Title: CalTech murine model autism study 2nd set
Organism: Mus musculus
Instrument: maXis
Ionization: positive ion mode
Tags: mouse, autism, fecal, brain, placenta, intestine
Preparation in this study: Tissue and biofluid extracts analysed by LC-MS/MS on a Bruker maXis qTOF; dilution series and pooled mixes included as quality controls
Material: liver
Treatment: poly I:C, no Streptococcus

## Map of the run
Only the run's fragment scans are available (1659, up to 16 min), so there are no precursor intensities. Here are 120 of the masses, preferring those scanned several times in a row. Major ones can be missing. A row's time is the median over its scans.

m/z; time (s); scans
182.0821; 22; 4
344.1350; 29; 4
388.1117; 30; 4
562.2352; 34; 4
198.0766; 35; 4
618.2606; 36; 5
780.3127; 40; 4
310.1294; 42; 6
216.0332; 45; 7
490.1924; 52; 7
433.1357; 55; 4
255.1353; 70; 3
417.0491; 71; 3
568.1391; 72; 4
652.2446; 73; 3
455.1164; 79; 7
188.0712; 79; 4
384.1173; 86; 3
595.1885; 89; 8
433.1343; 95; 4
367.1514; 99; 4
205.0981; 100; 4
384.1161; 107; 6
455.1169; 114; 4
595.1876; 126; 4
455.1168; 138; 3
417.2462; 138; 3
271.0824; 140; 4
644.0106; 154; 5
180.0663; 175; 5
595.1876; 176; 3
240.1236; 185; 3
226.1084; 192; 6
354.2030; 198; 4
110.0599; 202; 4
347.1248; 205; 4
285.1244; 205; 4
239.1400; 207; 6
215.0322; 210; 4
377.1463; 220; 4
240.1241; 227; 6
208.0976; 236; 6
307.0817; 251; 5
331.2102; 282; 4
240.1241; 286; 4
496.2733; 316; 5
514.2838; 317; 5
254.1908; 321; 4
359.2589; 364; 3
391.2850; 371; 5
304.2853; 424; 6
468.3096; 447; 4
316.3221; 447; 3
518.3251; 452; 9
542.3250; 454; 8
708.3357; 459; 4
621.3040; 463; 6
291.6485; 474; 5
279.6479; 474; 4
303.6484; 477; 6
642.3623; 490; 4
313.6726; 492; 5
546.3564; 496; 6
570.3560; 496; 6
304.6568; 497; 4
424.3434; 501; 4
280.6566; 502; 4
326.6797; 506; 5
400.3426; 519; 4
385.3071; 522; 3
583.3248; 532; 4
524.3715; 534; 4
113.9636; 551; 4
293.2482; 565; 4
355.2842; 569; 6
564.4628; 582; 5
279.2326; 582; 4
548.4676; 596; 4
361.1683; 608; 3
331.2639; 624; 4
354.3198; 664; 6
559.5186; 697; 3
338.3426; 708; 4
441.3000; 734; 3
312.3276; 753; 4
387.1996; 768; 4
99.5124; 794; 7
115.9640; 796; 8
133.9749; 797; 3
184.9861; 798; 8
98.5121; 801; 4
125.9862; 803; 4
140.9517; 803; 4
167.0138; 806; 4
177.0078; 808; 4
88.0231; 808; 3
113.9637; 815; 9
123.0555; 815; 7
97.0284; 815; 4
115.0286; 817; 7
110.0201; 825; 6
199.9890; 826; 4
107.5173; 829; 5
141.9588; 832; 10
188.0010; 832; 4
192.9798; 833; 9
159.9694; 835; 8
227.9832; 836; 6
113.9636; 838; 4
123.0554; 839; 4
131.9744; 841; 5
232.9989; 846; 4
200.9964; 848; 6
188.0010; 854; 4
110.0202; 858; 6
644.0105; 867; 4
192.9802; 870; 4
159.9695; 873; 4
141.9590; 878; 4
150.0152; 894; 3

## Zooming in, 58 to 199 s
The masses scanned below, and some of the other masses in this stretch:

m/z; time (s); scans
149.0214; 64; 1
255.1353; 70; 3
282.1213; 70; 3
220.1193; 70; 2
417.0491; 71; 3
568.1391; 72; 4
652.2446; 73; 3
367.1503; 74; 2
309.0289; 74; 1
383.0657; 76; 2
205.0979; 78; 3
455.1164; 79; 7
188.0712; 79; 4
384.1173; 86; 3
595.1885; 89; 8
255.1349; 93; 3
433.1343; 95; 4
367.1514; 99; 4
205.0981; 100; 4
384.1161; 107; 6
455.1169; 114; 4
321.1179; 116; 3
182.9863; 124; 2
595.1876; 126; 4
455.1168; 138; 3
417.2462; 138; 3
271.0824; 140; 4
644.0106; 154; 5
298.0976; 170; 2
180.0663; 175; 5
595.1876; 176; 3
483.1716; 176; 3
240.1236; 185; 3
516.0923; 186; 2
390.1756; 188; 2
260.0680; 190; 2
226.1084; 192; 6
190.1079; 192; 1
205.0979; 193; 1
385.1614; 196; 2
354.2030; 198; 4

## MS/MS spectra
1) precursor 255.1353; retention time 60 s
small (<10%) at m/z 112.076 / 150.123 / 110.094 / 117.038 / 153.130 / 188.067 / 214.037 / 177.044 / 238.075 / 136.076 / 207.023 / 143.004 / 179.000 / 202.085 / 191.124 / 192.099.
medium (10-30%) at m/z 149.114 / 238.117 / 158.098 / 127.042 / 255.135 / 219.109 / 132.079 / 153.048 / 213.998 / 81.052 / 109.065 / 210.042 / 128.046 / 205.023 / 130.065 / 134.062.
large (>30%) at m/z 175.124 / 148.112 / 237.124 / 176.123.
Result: Tentatively pyrraline, NC(CCCCn1c(C=O)ccc1CO)C(=O)O or a related isomer (C12H18N2O4, [M+H]+).
Peak assignments:
- 255.135 C12H19N2O4+ (precursor)
- 237.124 C12H17N2O3+ (H2O lost)
- 175.124 C11H15N2+ (CH4O4 lost)
- 148.112 C10H14N+ (C2H5NO4 lost)
- 136.076 C8H10NO+ (C4H9NO3 lost)
- 130.065 C9H8N+
- 112.076 C6H10NO+ (C6H9NO3 lost)
- 109.065 C7H9O+ (C5H10N2O3 lost)
Possible structures for C12H18N2O4 [M+H]+ (probability):
- pyrraline, NC(CCCCn1c(C=O)ccc1CO)C(=O)O (0.27)
- none of these (0.73)

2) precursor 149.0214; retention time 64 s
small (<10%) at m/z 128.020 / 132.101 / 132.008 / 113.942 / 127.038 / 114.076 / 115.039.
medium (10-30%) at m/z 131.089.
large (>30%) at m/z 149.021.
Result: Ion formula probably C6H6NaO3+. This ion alone may not settle the call.

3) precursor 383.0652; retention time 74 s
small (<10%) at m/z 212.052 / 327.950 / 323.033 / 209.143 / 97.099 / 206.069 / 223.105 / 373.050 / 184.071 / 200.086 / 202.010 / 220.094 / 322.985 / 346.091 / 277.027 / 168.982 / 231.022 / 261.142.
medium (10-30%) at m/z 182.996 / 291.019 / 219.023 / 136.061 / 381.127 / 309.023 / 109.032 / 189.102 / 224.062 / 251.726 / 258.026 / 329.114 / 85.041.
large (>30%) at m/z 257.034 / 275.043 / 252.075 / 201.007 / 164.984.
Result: Fragments with one fitting formula: 85.041 C3H5N2O+. Tentative formulas, best first: C15H16N2O8P+ 0.38.

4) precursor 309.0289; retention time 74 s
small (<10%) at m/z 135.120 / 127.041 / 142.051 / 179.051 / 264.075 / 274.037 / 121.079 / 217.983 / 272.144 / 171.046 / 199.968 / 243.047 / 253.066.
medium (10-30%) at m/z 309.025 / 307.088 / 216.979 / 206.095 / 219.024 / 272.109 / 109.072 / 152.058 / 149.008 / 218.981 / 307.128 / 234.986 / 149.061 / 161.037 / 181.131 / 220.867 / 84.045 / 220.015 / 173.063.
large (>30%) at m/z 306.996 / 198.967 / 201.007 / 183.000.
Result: Fragments with one fitting formula: 84.045 C4H6NO+.

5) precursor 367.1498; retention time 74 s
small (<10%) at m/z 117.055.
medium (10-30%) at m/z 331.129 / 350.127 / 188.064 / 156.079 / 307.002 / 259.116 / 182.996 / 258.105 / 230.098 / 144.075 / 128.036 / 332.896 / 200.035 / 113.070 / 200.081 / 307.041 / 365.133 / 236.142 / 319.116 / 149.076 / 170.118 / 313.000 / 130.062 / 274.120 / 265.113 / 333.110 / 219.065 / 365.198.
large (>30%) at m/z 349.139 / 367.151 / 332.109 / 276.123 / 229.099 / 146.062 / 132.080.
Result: Tentatively 1-beta-D-Glucopyranosyl-L-tryptophan, NC(Cc1cn(C2OC(CO)C(O)C(O)C2O)c2ccccc12)C(=O)O or a related isomer (C17H22N2O7, [M+H]+). A better scan would help confirm this.
Peak assignments:
- 367.151 C17H23N2O7+ (precursor)
- 350.127 C17H20NO7+ (NH3 lost)
- 349.139 C17H21N2O6+ (H2O lost)
- 331.129 C17H19N2O5+ (2 H2O lost)
- 276.123 C15H18NO4+ (C2H5NO3 lost)
- 259.116 C12H19O6+ (C5H4N2O lost)
- 229.099 C13H13N2O2+ (C4H10O5 lost)
- 219.065 C12H11O4+ (C5H12N2O3 lost)
- 200.035 C11H6NO3+
- 170.118 C9H16NO2+ (C8H7NO5 lost)
- 132.080 C9H10N+
- 117.055 C5H9O3+

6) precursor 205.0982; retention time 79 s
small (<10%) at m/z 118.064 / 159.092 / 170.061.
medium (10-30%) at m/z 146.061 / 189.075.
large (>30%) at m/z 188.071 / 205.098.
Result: Tryptophan, C11H12N2O2, [M+H]+, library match (level 2). SMILES NC(Cc1c[nH]c2ccccc12)C(=O)O Alternative with the same formula: O=C(O)CNCc1c[nH]c2ccccc12. Class: Organoheterocyclic compounds > Indoles and derivatives.
Peak assignments:
- 205.098 C11H13N2O2+ (precursor)
- 188.071 C11H10NO2+ (NH3 lost)
- 170.061 C11H8NO+ (H2O + NH3 lost)
- 159.092 C10H11N2+ (CH2O2 lost)
- 146.061 C9H8NO+ (C2H5NO lost)
- 118.064 C8H8N+ (C3H5NO2 lost)

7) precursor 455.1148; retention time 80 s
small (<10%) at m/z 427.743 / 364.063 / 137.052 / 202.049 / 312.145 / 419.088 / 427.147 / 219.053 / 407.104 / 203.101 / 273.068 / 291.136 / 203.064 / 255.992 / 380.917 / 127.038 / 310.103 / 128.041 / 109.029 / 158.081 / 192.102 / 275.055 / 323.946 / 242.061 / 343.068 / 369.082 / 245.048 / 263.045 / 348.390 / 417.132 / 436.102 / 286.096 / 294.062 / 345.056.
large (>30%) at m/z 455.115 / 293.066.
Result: Ion formula probably C18H24NaO12+. A better scan would help confirm this.

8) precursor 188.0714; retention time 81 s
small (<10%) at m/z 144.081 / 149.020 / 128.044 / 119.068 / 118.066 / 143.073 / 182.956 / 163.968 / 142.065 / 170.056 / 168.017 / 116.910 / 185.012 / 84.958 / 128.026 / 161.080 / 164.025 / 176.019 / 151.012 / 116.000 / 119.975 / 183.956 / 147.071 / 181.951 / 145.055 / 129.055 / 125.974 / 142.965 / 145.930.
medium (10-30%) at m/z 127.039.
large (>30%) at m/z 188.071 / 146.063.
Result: Elutes with scan 6, and together they fit one molecule, C11H12N2O2, as [M+H]+ there and [M+H-NH3]+ here. The ion is then C11H10NO2+.

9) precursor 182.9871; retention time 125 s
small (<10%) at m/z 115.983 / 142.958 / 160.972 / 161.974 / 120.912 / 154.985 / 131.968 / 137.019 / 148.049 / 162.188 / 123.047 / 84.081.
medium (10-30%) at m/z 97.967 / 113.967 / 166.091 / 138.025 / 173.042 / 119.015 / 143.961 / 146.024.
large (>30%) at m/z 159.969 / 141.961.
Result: Reads as inorganic or metal-containing ion.

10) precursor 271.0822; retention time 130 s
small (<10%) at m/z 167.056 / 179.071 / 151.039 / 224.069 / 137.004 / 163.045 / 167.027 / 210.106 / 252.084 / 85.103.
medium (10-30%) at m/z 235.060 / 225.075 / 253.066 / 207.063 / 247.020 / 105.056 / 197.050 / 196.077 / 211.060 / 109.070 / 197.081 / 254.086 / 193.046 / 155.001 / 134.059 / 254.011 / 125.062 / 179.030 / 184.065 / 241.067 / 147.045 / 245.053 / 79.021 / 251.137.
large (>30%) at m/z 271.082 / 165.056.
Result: The ion is C12H15O7+.

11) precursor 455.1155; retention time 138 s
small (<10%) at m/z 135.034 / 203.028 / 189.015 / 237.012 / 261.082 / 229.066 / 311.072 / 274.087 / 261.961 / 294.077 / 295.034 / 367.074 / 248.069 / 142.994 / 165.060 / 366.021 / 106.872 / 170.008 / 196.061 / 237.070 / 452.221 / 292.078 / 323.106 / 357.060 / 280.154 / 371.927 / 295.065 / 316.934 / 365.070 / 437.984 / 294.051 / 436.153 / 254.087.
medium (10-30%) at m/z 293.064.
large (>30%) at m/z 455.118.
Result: Ion formula probably C18H24NaO12+. A better scan would help confirm this.

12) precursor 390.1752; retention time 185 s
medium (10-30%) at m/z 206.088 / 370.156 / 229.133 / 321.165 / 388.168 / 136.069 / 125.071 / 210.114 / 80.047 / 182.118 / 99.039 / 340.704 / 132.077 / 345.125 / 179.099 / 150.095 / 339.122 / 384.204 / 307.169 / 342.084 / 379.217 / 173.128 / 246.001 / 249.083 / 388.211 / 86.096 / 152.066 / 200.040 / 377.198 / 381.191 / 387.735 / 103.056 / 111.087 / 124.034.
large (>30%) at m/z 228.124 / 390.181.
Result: Mass differences fit C6H10O5 to 228.124. Fragments with one fitting formula: 86.096 C5H12N+.

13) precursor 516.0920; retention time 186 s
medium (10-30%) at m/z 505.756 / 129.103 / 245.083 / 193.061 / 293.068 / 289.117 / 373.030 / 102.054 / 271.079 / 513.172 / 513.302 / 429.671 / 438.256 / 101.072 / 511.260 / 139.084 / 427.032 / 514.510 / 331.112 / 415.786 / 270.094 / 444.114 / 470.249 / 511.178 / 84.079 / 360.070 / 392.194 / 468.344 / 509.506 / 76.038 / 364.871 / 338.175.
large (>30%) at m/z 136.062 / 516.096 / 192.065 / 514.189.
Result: Fragments with one fitting formula: 102.054 C4H8NO2+, 101.072 C4H9N2O+, 76.038 C2H6NO2+.

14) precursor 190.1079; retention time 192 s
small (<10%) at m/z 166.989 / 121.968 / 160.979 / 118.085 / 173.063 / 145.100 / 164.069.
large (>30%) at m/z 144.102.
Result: The ion is C8H16NO4+. Likely class: Carboxylic acids and derivatives.
Peak assignments:
- 144.102 C7H14NO2+ (CH2O2 lost)

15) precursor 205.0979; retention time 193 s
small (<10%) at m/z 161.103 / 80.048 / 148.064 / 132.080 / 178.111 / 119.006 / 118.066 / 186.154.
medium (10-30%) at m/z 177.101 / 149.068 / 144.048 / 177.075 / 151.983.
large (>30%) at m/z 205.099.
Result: Ion C11H13N2O2+, likely [M+H]+ of C11H12N2O2; structure open.

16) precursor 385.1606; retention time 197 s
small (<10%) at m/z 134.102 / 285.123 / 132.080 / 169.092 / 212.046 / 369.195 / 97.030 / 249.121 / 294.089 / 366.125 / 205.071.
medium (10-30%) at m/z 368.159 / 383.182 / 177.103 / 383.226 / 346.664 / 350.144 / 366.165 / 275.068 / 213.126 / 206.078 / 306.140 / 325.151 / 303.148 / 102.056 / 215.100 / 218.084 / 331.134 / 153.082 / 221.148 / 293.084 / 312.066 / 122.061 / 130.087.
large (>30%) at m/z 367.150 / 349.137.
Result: Mass differences fit H2O to 367.150. Fragments with one fitting formula: 130.087 C6H12NO2+, 102.056 C4H8NO2+.

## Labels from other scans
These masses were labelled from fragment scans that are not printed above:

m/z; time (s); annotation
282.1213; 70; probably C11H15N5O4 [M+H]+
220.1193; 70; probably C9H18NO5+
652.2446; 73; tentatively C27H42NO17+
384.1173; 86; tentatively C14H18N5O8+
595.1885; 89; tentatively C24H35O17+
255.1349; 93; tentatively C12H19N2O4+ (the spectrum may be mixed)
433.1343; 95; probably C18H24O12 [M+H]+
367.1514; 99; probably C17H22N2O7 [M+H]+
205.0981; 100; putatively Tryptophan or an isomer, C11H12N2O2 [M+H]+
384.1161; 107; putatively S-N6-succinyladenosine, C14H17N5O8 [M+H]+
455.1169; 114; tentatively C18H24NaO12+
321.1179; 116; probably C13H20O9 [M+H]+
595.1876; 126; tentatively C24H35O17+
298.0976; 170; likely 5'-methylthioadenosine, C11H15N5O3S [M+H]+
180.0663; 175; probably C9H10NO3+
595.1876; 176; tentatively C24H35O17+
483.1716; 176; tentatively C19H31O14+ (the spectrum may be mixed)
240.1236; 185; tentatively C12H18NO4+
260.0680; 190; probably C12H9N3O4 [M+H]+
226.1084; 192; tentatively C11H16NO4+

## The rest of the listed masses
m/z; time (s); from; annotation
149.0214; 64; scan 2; tentatively C6H6NaO3+
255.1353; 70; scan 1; tentatively pyrraline or an isomer, C12H18N2O4 [M+H]+
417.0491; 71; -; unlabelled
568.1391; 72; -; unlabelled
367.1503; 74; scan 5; tentatively 1-beta-D-Glucopyranosyl-L-tryptophan or an isomer, C17H22N2O7 [M+H]+
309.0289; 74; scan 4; unlabelled
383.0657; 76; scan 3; unlabelled
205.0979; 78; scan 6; putatively Tryptophan or an isomer, C11H12N2O2 [M+H]+
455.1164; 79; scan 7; tentatively C18H24NaO12+
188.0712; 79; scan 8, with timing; probably [M+H-NH3]+ of the molecule that gives 205.0979 (putatively Tryptophan or an isomer)
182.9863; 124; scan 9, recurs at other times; probably an inorganic or metal-containing ion (perhaps background, or a peak's tail)
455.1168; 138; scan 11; tentatively C18H24NaO12+
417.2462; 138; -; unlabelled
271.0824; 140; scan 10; probably C12H15O7+
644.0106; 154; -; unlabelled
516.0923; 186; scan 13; unlabelled
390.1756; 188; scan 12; unlabelled
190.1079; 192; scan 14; C8H16NO4+
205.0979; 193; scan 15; probably C11H12N2O2 [M+H]+
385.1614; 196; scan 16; unlabelled
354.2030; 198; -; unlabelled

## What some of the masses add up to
- At 78 s, 2 masses probably come from one molecule, putatively Tryptophan or an isomer (C11H12N2O2): 205.0979 [M+H]+ and 188.0712 [M+H-NH3]+.